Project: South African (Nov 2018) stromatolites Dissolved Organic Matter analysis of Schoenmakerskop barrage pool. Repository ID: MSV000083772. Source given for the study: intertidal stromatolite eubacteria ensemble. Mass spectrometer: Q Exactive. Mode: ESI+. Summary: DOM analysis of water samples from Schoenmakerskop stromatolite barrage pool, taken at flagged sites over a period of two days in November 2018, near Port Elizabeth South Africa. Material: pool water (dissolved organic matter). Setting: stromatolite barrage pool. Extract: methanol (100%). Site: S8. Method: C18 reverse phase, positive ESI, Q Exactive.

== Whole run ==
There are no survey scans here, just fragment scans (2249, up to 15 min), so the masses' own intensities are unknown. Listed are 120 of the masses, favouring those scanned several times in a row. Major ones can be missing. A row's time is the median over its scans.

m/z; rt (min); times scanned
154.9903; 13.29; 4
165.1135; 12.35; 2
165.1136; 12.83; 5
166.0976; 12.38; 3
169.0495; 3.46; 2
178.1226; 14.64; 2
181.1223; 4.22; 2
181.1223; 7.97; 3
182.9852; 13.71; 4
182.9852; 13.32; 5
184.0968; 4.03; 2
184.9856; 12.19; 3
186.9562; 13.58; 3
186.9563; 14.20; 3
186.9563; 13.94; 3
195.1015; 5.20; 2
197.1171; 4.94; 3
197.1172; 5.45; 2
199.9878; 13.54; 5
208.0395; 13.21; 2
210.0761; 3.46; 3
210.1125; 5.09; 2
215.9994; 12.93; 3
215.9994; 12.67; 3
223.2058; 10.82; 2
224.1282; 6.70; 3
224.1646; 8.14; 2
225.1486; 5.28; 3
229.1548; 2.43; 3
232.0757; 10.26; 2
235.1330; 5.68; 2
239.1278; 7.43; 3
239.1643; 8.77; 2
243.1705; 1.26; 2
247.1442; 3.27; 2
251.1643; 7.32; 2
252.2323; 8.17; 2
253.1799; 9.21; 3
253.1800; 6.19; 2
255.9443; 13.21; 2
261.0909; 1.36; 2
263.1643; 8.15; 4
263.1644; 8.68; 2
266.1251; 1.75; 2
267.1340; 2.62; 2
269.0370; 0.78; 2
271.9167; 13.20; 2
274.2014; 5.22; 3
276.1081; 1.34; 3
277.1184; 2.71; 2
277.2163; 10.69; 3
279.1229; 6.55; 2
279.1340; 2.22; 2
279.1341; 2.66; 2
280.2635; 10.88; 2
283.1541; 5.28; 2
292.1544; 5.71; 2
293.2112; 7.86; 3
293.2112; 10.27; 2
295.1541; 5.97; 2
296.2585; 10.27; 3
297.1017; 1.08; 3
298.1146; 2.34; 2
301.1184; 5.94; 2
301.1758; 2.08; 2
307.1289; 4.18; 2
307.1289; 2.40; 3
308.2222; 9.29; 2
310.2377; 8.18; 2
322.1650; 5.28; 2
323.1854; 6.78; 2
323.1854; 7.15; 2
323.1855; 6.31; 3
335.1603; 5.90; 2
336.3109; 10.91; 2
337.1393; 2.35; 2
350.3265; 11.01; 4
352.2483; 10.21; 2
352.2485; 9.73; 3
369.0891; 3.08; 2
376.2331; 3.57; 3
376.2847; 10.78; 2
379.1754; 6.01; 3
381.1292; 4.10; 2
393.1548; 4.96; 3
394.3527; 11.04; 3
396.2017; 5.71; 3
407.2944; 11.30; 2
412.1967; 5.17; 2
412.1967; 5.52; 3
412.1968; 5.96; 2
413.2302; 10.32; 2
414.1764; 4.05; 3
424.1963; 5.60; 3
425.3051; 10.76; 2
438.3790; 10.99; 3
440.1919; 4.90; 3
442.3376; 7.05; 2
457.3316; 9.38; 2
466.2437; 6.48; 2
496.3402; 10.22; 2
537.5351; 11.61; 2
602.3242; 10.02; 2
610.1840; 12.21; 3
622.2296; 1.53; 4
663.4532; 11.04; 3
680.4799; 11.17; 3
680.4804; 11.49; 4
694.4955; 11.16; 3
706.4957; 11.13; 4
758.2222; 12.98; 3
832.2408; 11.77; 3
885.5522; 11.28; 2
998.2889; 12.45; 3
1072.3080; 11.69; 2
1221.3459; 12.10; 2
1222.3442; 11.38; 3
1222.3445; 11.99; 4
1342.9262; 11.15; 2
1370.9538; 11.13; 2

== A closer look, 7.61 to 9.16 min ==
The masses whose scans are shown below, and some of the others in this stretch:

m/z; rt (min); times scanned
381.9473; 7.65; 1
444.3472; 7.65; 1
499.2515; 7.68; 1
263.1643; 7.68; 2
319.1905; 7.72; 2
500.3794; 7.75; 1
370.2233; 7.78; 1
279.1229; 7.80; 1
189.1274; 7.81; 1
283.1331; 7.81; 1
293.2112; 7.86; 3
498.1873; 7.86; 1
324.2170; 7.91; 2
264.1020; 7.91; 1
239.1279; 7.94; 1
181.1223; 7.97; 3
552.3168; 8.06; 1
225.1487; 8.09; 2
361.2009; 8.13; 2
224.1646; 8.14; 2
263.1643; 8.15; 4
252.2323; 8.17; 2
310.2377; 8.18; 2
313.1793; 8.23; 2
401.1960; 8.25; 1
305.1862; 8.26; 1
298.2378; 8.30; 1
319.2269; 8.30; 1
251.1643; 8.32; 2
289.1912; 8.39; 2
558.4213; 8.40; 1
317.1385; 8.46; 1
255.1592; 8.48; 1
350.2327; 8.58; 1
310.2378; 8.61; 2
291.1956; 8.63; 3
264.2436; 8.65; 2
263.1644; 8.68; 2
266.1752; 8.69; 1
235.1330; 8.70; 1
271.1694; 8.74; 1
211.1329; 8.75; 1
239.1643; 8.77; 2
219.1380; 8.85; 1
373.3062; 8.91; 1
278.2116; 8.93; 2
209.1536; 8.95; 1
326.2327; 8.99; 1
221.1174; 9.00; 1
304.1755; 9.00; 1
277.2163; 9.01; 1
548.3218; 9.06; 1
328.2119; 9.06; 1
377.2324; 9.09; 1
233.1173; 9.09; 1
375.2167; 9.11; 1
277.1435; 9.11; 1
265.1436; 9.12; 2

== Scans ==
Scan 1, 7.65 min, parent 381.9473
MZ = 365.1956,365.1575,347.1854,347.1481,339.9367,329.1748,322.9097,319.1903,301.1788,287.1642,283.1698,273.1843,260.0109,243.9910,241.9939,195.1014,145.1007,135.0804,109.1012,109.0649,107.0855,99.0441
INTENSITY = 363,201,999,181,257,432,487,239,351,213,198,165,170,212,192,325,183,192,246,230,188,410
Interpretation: Mass differences fit C2H2O to 339.9367. Low-mass fragments fit 145.1007 C11H13+, 109.1012 C8H13+, 109.0649 C7H9O+, 107.0855 C8H11+, 99.0441 C5H7O2+.

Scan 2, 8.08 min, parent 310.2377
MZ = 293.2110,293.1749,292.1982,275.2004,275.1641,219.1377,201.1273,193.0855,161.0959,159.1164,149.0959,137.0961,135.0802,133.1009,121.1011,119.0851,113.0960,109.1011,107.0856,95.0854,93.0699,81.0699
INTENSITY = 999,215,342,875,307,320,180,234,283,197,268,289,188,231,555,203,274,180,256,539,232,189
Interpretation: C18H32NO3+; most likely C18H28O3 as [M+NH4]+. No structure assigned. (p = 0.85).
Peak assignments:
  293.2110 C18H29O3+ loss of NH3
  275.2004 C18H27O2+ loss of H2O + NH3
  161.0959 C11H13O+
  159.1164 C12H15+
  149.0959 C10H13O+
  137.0961 C9H13O+
  119.0851 C9H11+
  113.0960 C7H13O+
  109.1011 C8H13+
  107.0856 C8H11+
  95.0854 C7H11+
  93.0699 C7H9+
  81.0699 C6H9+

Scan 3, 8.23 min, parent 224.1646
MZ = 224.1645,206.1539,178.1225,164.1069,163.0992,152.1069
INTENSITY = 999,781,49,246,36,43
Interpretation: C13H22NO2+; most likely C13H21NO2 as [M+H]+. No structure assigned. (p = 0.86).
Peak assignments:
  224.1645 C13H22NO2+ (precursor)
  206.1539 C13H20NO+ loss of H2O
  178.1225 C11H16NO+ loss of C2H6O
  164.1069 C10H14NO+ loss of C3H8O
  152.1069 C9H14NO+ loss of C4H8O

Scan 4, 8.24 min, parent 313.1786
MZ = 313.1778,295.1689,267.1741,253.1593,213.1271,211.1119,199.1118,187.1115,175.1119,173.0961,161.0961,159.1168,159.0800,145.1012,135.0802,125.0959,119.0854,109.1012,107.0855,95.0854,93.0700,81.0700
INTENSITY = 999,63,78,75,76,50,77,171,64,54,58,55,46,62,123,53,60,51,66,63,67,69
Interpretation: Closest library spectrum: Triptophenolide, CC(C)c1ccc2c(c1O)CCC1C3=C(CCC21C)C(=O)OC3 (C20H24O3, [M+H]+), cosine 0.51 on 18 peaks; too weak to name it. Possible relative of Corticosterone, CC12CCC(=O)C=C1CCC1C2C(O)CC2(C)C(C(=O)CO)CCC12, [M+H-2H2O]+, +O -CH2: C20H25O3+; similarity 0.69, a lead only. Mass differences fit H2O to 295.1689, CH2O2 to 267.1741. Low-mass fragments fit 159.1168 C12H15+, 159.0800 C11H11O+, 145.1012 C11H13+, 125.0959 C8H13O+, 119.0854 C9H11+, 109.1012 C8H13+, 107.0855 C8H11+, 95.0854 C7H11+, 93.0700 C7H9+, 81.0700 C6H9+.

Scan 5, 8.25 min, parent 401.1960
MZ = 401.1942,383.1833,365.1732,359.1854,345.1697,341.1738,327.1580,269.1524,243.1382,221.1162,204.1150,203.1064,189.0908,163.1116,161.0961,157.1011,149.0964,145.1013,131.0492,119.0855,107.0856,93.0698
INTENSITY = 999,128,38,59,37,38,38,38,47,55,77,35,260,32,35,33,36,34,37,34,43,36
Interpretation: Ion formula C23H29O6+; adduct and structure open. (p = 1.00).
Peak assignments:
  401.1942 C23H29O6+ (precursor)
  359.1854 C21H27O5+ loss of C2H2O
  345.1697 C20H25O5+ loss of C3H4O
  341.1738 C21H25O4+ loss of C2H4O2
  327.1580 C20H23O4+ loss of C3H6O2
  243.1382 C16H19O2+
  221.1162 C13H17O3+
  204.1150 C13H16O2+•
  203.1064 C13H15O2+
  189.0908 C12H13O2+
  163.1116 C11H15O+
  161.0961 C11H13O+
  157.1011 C12H13+
  149.0964 C10H13O+
  145.1013 C11H13+
  131.0492 C9H7O+
  119.0855 C9H11+
  107.0856 C8H11+
  93.0698 C7H9+

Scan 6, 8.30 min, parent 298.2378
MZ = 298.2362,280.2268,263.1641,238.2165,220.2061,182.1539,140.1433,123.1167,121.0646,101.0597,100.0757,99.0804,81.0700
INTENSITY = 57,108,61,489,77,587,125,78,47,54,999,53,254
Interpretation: Ion formula C17H32NO3+; adduct and structure open. (p = 1.00).
Peak assignments:
  298.2362 C17H32NO3+ (precursor)
  280.2268 C17H30NO2+ loss of H2O
  238.2165 C15H28NO+ loss of C2H4O2
  220.2061 C15H26N+ loss of C2H6O3
  182.1539 C11H20NO+
  140.1433 C9H18N+
  123.1167 C9H15+
  121.0646 C8H9O+
  101.0597 C5H9O2+
  100.0757 C5H10NO+
  99.0804 C6H11O+
  81.0700 C6H9+

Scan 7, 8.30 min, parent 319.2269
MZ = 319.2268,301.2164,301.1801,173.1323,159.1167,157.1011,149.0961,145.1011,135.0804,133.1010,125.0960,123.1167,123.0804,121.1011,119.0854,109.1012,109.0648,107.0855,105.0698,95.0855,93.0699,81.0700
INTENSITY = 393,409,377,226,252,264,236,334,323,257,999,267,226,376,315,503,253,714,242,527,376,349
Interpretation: Ion formula C20H31O3+; adduct and structure open. (p = 1.00).
Peak assignments:
  319.2268 C20H31O3+ (precursor)
  301.2164 C20H29O2+ loss of H2O
  173.1323 C13H17+
  159.1167 C12H15+
  157.1011 C12H13+
  149.0961 C10H13O+
  145.1011 C11H13+
  125.0960 C8H13O+
  123.1167 C9H15+
  119.0854 C9H11+
  109.1012 C8H13+
  109.0648 C7H9O+
  107.0855 C8H11+
  105.0698 C8H9+
  95.0855 C7H11+
  93.0699 C7H9+
  81.0700 C6H9+

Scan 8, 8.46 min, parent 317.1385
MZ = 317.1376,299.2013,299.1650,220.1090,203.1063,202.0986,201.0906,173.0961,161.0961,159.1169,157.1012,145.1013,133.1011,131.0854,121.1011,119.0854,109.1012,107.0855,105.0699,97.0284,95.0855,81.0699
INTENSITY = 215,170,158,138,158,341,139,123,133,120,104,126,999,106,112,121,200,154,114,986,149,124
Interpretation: Ion formula C18H21O5+; adduct and structure open. (p = 1.00).
Peak assignments:
  317.1376 C18H21O5+ (precursor)
  220.1090 C13H16O3+•
  203.1063 C13H15O2+
  202.0986 C13H14O2+•
  201.0906 C13H13O2+
  173.0961 C12H13O+
  161.0961 C11H13O+
  159.1169 C12H15+
  157.1012 C12H13+
  145.1013 C11H13+
  131.0854 C10H11+
  119.0854 C9H11+
  109.1012 C8H13+
  107.0855 C8H11+
  105.0699 C8H9+
  97.0284 C5H5O2+
  95.0855 C7H11+
  81.0699 C6H9+

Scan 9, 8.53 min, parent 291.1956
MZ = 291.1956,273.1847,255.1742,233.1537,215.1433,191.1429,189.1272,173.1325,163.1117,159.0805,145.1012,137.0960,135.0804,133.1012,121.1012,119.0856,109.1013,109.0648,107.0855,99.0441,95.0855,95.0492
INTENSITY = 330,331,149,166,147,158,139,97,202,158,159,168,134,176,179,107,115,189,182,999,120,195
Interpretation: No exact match. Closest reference: nandrolone, CC12CCC3C4=C(CCC3C1CCC2O)CC(=O)CC4 ([M+H]+ 275.2006), shifted by +15.9949 (+O). Formula C18H26O3, [M+H]+. The link is tentative.
Peak assignments:
  291.1956 C18H27O3+ (precursor)
  273.1847 C18H25O2+ loss of H2O
  255.1742 C18H23O+ loss of 2 H2O
  215.1433 C15H19O+ loss of C3H8O2
  191.1429 C13H19O+
  163.1117 C11H15O+
  159.0805 C11H11O+
  145.1012 C11H13+
  137.0960 C9H13O+
  119.0856 C9H11+
  109.1013 C8H13+
  109.0648 C7H9O+
  107.0855 C8H11+
  99.0441 C5H7O2+
  95.0855 C7H11+
  95.0492 C6H7O+

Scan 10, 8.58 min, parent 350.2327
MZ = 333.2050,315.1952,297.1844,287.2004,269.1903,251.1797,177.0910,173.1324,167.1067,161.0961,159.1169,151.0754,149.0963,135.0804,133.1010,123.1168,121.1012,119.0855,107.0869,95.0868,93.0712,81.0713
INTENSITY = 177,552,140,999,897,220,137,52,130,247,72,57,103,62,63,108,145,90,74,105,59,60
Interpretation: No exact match. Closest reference: Ambrosic acid, C=C(C(=O)O)C1CC2(C)C(=O)CCC23OC1CC3C ([M+NH4]+ 282.1700), shifted by +68.0626 (+C5H8). Formula C20H28O4, [M+NH4]+. The scaffold is a hypothesis.
Peak assignments:
  333.2050 C20H29O4+ loss of NH3
  315.1952 C20H27O3+ loss of H2O + NH3
  297.1844 C20H25O2+ loss of 2 H2O + NH3
  287.2004 C19H27O2+ loss of CH5NO2
  269.1903 C19H25O+
  251.1797 C19H23+
  177.0910 C11H13O2+
  173.1324 C13H17+
  167.1067 C10H15O2+
  161.0961 C11H13O+
  159.1169 C12H15+
  149.0963 C10H13O+
  119.0855 C9H11+

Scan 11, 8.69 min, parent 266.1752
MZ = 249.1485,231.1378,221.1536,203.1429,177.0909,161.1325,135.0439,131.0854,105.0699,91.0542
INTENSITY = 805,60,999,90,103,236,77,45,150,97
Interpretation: Ion formula C15H24NO3+; adduct and structure open. (p = 1.00).
Peak assignments:
  249.1485 C15H21O3+ loss of NH3
  231.1378 C15H19O2+ loss of H2O + NH3
  221.1536 C14H21O2+ loss of CH3NO
  203.1429 C14H19O+ loss of CH5NO2
  177.0909 C11H13O2+ loss of C4H11NO
  161.1325 C12H17+
  135.0439 C8H7O2+
  131.0854 C10H11+
  105.0699 C8H9+
  91.0542 C7H7+

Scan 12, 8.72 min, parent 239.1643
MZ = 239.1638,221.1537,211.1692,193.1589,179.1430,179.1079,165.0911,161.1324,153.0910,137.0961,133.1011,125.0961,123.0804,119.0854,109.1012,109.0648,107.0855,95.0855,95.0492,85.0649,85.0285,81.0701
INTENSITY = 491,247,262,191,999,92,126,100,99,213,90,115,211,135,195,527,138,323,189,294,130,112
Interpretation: Level 3: related to the [M+H-H2O]+ ion of 2-(6-hydroxy-6-methyloctyl)-2H-furan-5-one, CCC(C)(O)CCCCCC1C=CC(=O)O1, with +CH2O (+30.0106 Da). That gives C14H23O3+. The link is tentative.
Peak assignments:
  239.1638 C14H23O3+ (precursor)
  221.1537 C14H21O2+ loss of H2O
  193.1589 C13H21O+ loss of CH2O2
  179.1430 C12H19O+ loss of C2H4O2
  165.0911 C10H13O2+ loss of C4H10O
  153.0910 C9H13O2+ loss of C5H10O
  137.0961 C9H13O+
  125.0961 C8H13O+
  119.0854 C9H11+
  109.1012 C8H13+
  109.0648 C7H9O+
  107.0855 C8H11+
  95.0855 C7H11+
  95.0492 C6H7O+
  85.0649 C5H9O+
  85.0285 C4H5O2+
  81.0701 C6H9+

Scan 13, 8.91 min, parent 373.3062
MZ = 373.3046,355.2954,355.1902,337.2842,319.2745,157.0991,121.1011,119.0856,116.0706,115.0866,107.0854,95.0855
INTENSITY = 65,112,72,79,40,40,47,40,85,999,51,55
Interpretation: C20H41N2O4+; most likely C20H40N2O4 as [M+H]+. No structure assigned. (p = 0.95). Likely class: Carboxylic acids and derivatives.
Peak assignments:
  373.3046 C20H41N2O4+ (precursor)
  355.2954 C20H39N2O3+ loss of H2O
  337.2842 C20H37N2O2+ loss of 2 H2O
  319.2745 C20H35N2O+ loss of 3 H2O
  119.0856 C9H11+
  116.0706 C5H10NO2+
  115.0866 C5H11N2O+
  107.0854 C8H11+
  95.0855 C7H11+

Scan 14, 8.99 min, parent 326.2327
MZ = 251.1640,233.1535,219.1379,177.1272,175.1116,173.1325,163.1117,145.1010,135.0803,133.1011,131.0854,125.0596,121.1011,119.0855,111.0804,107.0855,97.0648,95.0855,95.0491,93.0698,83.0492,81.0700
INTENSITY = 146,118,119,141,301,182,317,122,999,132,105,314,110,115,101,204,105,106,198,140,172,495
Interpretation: Ion formula C18H32NO4+; adduct and structure open. (p = 0.99).
Peak assignments:
  251.1640 C15H23O3+ loss of C3H9NO
  233.1535 C15H21O2+
  177.1272 C12H17O+
  175.1116 C12H15O+
  173.1325 C13H17+
  163.1117 C11H15O+
  145.1010 C11H13+
  131.0854 C10H11+
  125.0596 C7H9O2+
  119.0855 C9H11+
  111.0804 C7H11O+
  107.0855 C8H11+
  97.0648 C6H9O+
  95.0855 C7H11+
  95.0491 C6H7O+
  93.0698 C7H9+
  83.0492 C5H7O+
  81.0700 C6H9+

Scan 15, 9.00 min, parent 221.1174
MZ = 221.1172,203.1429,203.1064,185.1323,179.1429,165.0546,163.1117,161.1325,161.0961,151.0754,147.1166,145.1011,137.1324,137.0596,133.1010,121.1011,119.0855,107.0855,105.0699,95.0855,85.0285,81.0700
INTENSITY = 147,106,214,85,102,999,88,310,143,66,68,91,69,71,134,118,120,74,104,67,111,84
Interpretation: Ion formula C13H17O3+; adduct and structure open. (p = 1.00).
Peak assignments:
  221.1172 C13H17O3+ (precursor)
  203.1064 C13H15O2+ loss of H2O
  165.0546 C9H9O3+ loss of C4H8
  163.1117 C11H15O+ loss of C2H2O2
  161.0961 C11H13O+ loss of C2H4O2
  151.0754 C9H11O2+ loss of C4H6O
  147.1166 C11H15+ loss of C2H2O3
  145.1011 C11H13+ loss of C2H4O3
  137.1324 C10H17+ loss of C3O3
  137.0596 C8H9O2+ loss of C5H8O
  119.0855 C9H11+
  107.0855 C8H11+
  105.0699 C8H9+
  95.0855 C7H11+
  85.0285 C4H5O2+
  81.0700 C6H9+

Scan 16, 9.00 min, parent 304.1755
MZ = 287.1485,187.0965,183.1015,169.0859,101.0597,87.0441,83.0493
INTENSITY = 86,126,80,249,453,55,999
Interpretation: Ion formula C14H26NO6+; adduct and structure open. (p = 1.00).
Peak assignments:
  287.1485 C14H23O6+ loss of NH3
  187.0965 C9H15O4+
  183.1015 C10H15O3+
  169.0859 C9H13O3+
  101.0597 C5H9O2+
  87.0441 C4H7O2+
  83.0493 C5H7O+

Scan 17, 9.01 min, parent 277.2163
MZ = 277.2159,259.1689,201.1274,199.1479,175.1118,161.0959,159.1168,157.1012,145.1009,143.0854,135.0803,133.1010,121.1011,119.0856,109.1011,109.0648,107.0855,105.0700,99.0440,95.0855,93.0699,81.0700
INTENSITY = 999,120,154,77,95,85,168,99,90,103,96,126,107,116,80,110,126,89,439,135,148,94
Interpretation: Ion formula C18H29O2+; adduct and structure open. (p = 1.00).
Peak assignments:
  277.2159 C18H29O2+ (precursor)
  199.1479 C15H19+
  175.1118 C12H15O+
  161.0959 C11H13O+
  159.1168 C12H15+
  145.1009 C11H13+
  143.0854 C11H11+
  119.0856 C9H11+
  109.1011 C8H13+
  109.0648 C7H9O+
  107.0855 C8H11+
  105.0700 C8H9+
  99.0440 C5H7O2+
  95.0855 C7H11+
  93.0699 C7H9+
  81.0700 C6H9+

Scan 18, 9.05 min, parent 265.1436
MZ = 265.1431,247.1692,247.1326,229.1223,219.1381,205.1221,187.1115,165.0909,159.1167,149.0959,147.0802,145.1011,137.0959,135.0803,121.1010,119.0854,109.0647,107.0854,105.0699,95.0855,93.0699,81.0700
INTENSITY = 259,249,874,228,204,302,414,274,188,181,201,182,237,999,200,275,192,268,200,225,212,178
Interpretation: Ion formula C15H21O4+; adduct and structure open. (p = 1.00).
Peak assignments:
  265.1431 C15H21O4+ (precursor)
  247.1326 C15H19O3+ loss of H2O
  229.1223 C15H17O2+ loss of 2 H2O
  219.1381 C14H19O2+ loss of CH2O2
  205.1221 C13H17O2+ loss of C2H4O2
  187.1115 C13H15O+ loss of C2H6O3
  165.0909 C10H13O2+
  159.1167 C12H15+
  149.0959 C10H13O+
  147.0802 C10H11O+
  145.1011 C11H13+
  137.0959 C9H13O+
  119.0854 C9H11+
  109.0647 C7H9O+
  107.0854 C8H11+
  105.0699 C8H9+
  95.0855 C7H11+
  93.0699 C7H9+
  81.0700 C6H9+

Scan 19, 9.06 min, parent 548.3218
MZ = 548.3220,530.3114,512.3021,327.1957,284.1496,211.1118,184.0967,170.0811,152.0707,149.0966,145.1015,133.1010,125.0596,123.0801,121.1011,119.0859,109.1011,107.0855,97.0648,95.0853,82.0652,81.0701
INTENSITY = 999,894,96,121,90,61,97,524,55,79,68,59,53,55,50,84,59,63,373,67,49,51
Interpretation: Ion formula C30H46NO8+; adduct and structure open. (p = 0.98).
Peak assignments:
  548.3220 C30H46NO8+ (precursor)
  530.3114 C30H44NO7+ loss of H2O
  512.3021 C30H42NO6+ loss of 2 H2O
  327.1957 C21H27O3+
  284.1496 C14H22NO5+
  211.1118 C15H15O+
  184.0967 C9H14NO3+
  170.0811 C8H12NO3+
  152.0707 C8H10NO2+
  149.0966 C10H13O+
  145.1015 C11H13+
  125.0596 C7H9O2+
  119.0859 C9H11+
  109.1011 C8H13+
  107.0855 C8H11+
  97.0648 C6H9O+
  95.0853 C7H11+
  82.0652 C5H8N+
  81.0701 C6H9+

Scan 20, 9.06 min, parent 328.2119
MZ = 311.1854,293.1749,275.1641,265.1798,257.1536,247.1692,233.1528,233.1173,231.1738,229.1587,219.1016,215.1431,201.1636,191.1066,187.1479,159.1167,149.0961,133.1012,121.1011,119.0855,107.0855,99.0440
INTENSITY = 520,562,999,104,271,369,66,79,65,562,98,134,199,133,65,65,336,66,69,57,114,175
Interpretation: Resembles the [M+NH4]+ spectrum of Isolactarorufin (CC1(C)CC2C(C1)C(C)(O)C13CC1(COC3=O)C2O, m/z 284.1856); the precursor differs by +C2H4O. So [M+NH4]+ of C17H26O5. Treat the relationship as a lead only.
Peak assignments:
  311.1854 C17H27O5+ loss of NH3
  293.1749 C17H25O4+ loss of H2O + NH3
  275.1641 C17H23O3+ loss of 2 H2O + NH3
  265.1798 C16H25O3+ loss of CH5NO2
  257.1536 C17H21O2+
  247.1692 C16H23O2+
  233.1528 C15H21O2+
  229.1587 C16H21O+
  215.1431 C15H19O+
  159.1167 C12H15+
  149.0961 C10H13O+
  119.0855 C9H11+
  107.0855 C8H11+
  99.0440 C5H7O2+

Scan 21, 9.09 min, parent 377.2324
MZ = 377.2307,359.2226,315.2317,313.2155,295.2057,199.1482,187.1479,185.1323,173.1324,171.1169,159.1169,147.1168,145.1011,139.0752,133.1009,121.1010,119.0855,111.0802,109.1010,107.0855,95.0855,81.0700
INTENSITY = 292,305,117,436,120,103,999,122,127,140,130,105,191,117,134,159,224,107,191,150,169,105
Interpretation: Ion formula C22H33O5+; adduct and structure open. (p = 1.00).
Peak assignments:
  377.2307 C22H33O5+ (precursor)
  359.2226 C22H31O4+ loss of H2O
  315.2317 C21H31O2+ loss of CH2O3
  313.2155 C21H29O2+ loss of CH2O2 + H2O
  295.2057 C21H27O+
  199.1482 C15H19+
  187.1479 C14H19+
  185.1323 C14H17+
  173.1324 C13H17+
  171.1169 C13H15+
  159.1169 C12H15+
  147.1168 C11H15+
  145.1011 C11H13+
  139.0752 C8H11O2+
  119.0855 C9H11+
  111.0802 C7H11O+
  109.1010 C8H13+
  107.0855 C8H11+
  95.0855 C7H11+
  81.0700 C6H9+

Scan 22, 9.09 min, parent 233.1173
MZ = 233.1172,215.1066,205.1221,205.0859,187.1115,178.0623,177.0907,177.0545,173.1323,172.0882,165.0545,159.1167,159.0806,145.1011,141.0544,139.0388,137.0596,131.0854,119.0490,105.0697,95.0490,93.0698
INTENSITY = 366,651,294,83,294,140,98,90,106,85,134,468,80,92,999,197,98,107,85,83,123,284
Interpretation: Ion formula C14H17O3+; adduct and structure open. (p = 1.00).
Peak assignments:
  233.1172 C14H17O3+ (precursor)
  215.1066 C14H15O2+ loss of H2O
  205.1221 C13H17O2+ loss of CO
  205.0859 C12H13O3+ loss of C2H4
  187.1115 C13H15O+ loss of CH2O2
  178.0623 C10H10O3+•
  177.0907 C11H13O2+ loss of C3H4O
  177.0545 C10H9O3+ loss of C4H8
  165.0545 C9H9O3+ loss of C5H8
  159.1167 C12H15+ loss of C2H2O3
  159.0806 C11H11O+ loss of C3H6O2
  145.1011 C11H13+ loss of C3H4O3
  141.0544 C7H9O3+ loss of C7H8
  139.0388 C7H7O3+ loss of C7H10
  137.0596 C8H9O2+ loss of C6H8O
  131.0854 C10H11+
  119.0490 C8H7O+
  105.0697 C8H9+
  95.0490 C6H7O+
  93.0698 C7H9+

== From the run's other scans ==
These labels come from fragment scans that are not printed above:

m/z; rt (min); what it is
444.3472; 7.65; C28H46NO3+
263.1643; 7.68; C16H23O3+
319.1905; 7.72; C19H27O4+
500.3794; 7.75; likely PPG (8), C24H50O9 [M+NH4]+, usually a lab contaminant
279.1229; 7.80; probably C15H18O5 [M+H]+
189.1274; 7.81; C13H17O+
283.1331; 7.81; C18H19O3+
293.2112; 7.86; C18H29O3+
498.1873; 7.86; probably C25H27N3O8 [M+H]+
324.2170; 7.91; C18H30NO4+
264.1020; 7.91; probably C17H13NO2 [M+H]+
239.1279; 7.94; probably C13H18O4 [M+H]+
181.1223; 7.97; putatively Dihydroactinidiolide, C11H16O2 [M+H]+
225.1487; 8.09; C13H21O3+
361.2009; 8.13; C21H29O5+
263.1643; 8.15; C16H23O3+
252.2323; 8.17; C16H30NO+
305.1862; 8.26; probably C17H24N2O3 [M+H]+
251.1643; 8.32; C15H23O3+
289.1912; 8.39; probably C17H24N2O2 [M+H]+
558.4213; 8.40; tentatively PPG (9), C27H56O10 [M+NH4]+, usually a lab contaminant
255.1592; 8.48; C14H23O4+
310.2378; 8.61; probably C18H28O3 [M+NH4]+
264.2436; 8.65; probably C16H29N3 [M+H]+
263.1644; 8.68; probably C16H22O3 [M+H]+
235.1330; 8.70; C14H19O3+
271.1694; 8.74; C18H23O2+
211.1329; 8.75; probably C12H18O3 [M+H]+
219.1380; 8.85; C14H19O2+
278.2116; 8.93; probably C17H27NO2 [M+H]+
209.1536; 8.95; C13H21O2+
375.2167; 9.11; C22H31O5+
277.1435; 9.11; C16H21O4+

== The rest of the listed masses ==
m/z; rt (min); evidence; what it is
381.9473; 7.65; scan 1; not assigned
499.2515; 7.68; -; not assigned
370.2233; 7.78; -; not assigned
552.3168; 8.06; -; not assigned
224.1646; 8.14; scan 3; probably C13H21NO2 [M+H]+
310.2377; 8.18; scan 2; probably C18H28O3 [M+NH4]+
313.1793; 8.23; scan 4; not assigned
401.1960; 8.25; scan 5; C23H29O6+
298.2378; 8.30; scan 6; C17H32NO3+
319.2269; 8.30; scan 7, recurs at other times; C20H31O3+ (perhaps background, or a peak's tail)
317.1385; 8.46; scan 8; C18H21O5+
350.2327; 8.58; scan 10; probably C20H28O4 [M+NH4]+
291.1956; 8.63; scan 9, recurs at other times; probably C18H26O3 [M+H]+ (perhaps background, or a peak's tail)
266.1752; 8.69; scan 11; C15H24NO3+
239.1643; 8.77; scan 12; C14H23O3+
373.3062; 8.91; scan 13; probably C20H40N2O4 [M+H]+
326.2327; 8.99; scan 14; C18H32NO4+
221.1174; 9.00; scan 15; C13H17O3+
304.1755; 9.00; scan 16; C14H26NO6+
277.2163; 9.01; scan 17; C18H29O2+
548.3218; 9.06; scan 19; C30H46NO8+
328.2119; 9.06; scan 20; probably C17H26O5 [M+NH4]+
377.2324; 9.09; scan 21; C22H33O5+
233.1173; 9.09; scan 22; C14H17O3+
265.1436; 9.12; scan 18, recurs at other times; C15H21O4+ (perhaps background, or a peak's tail)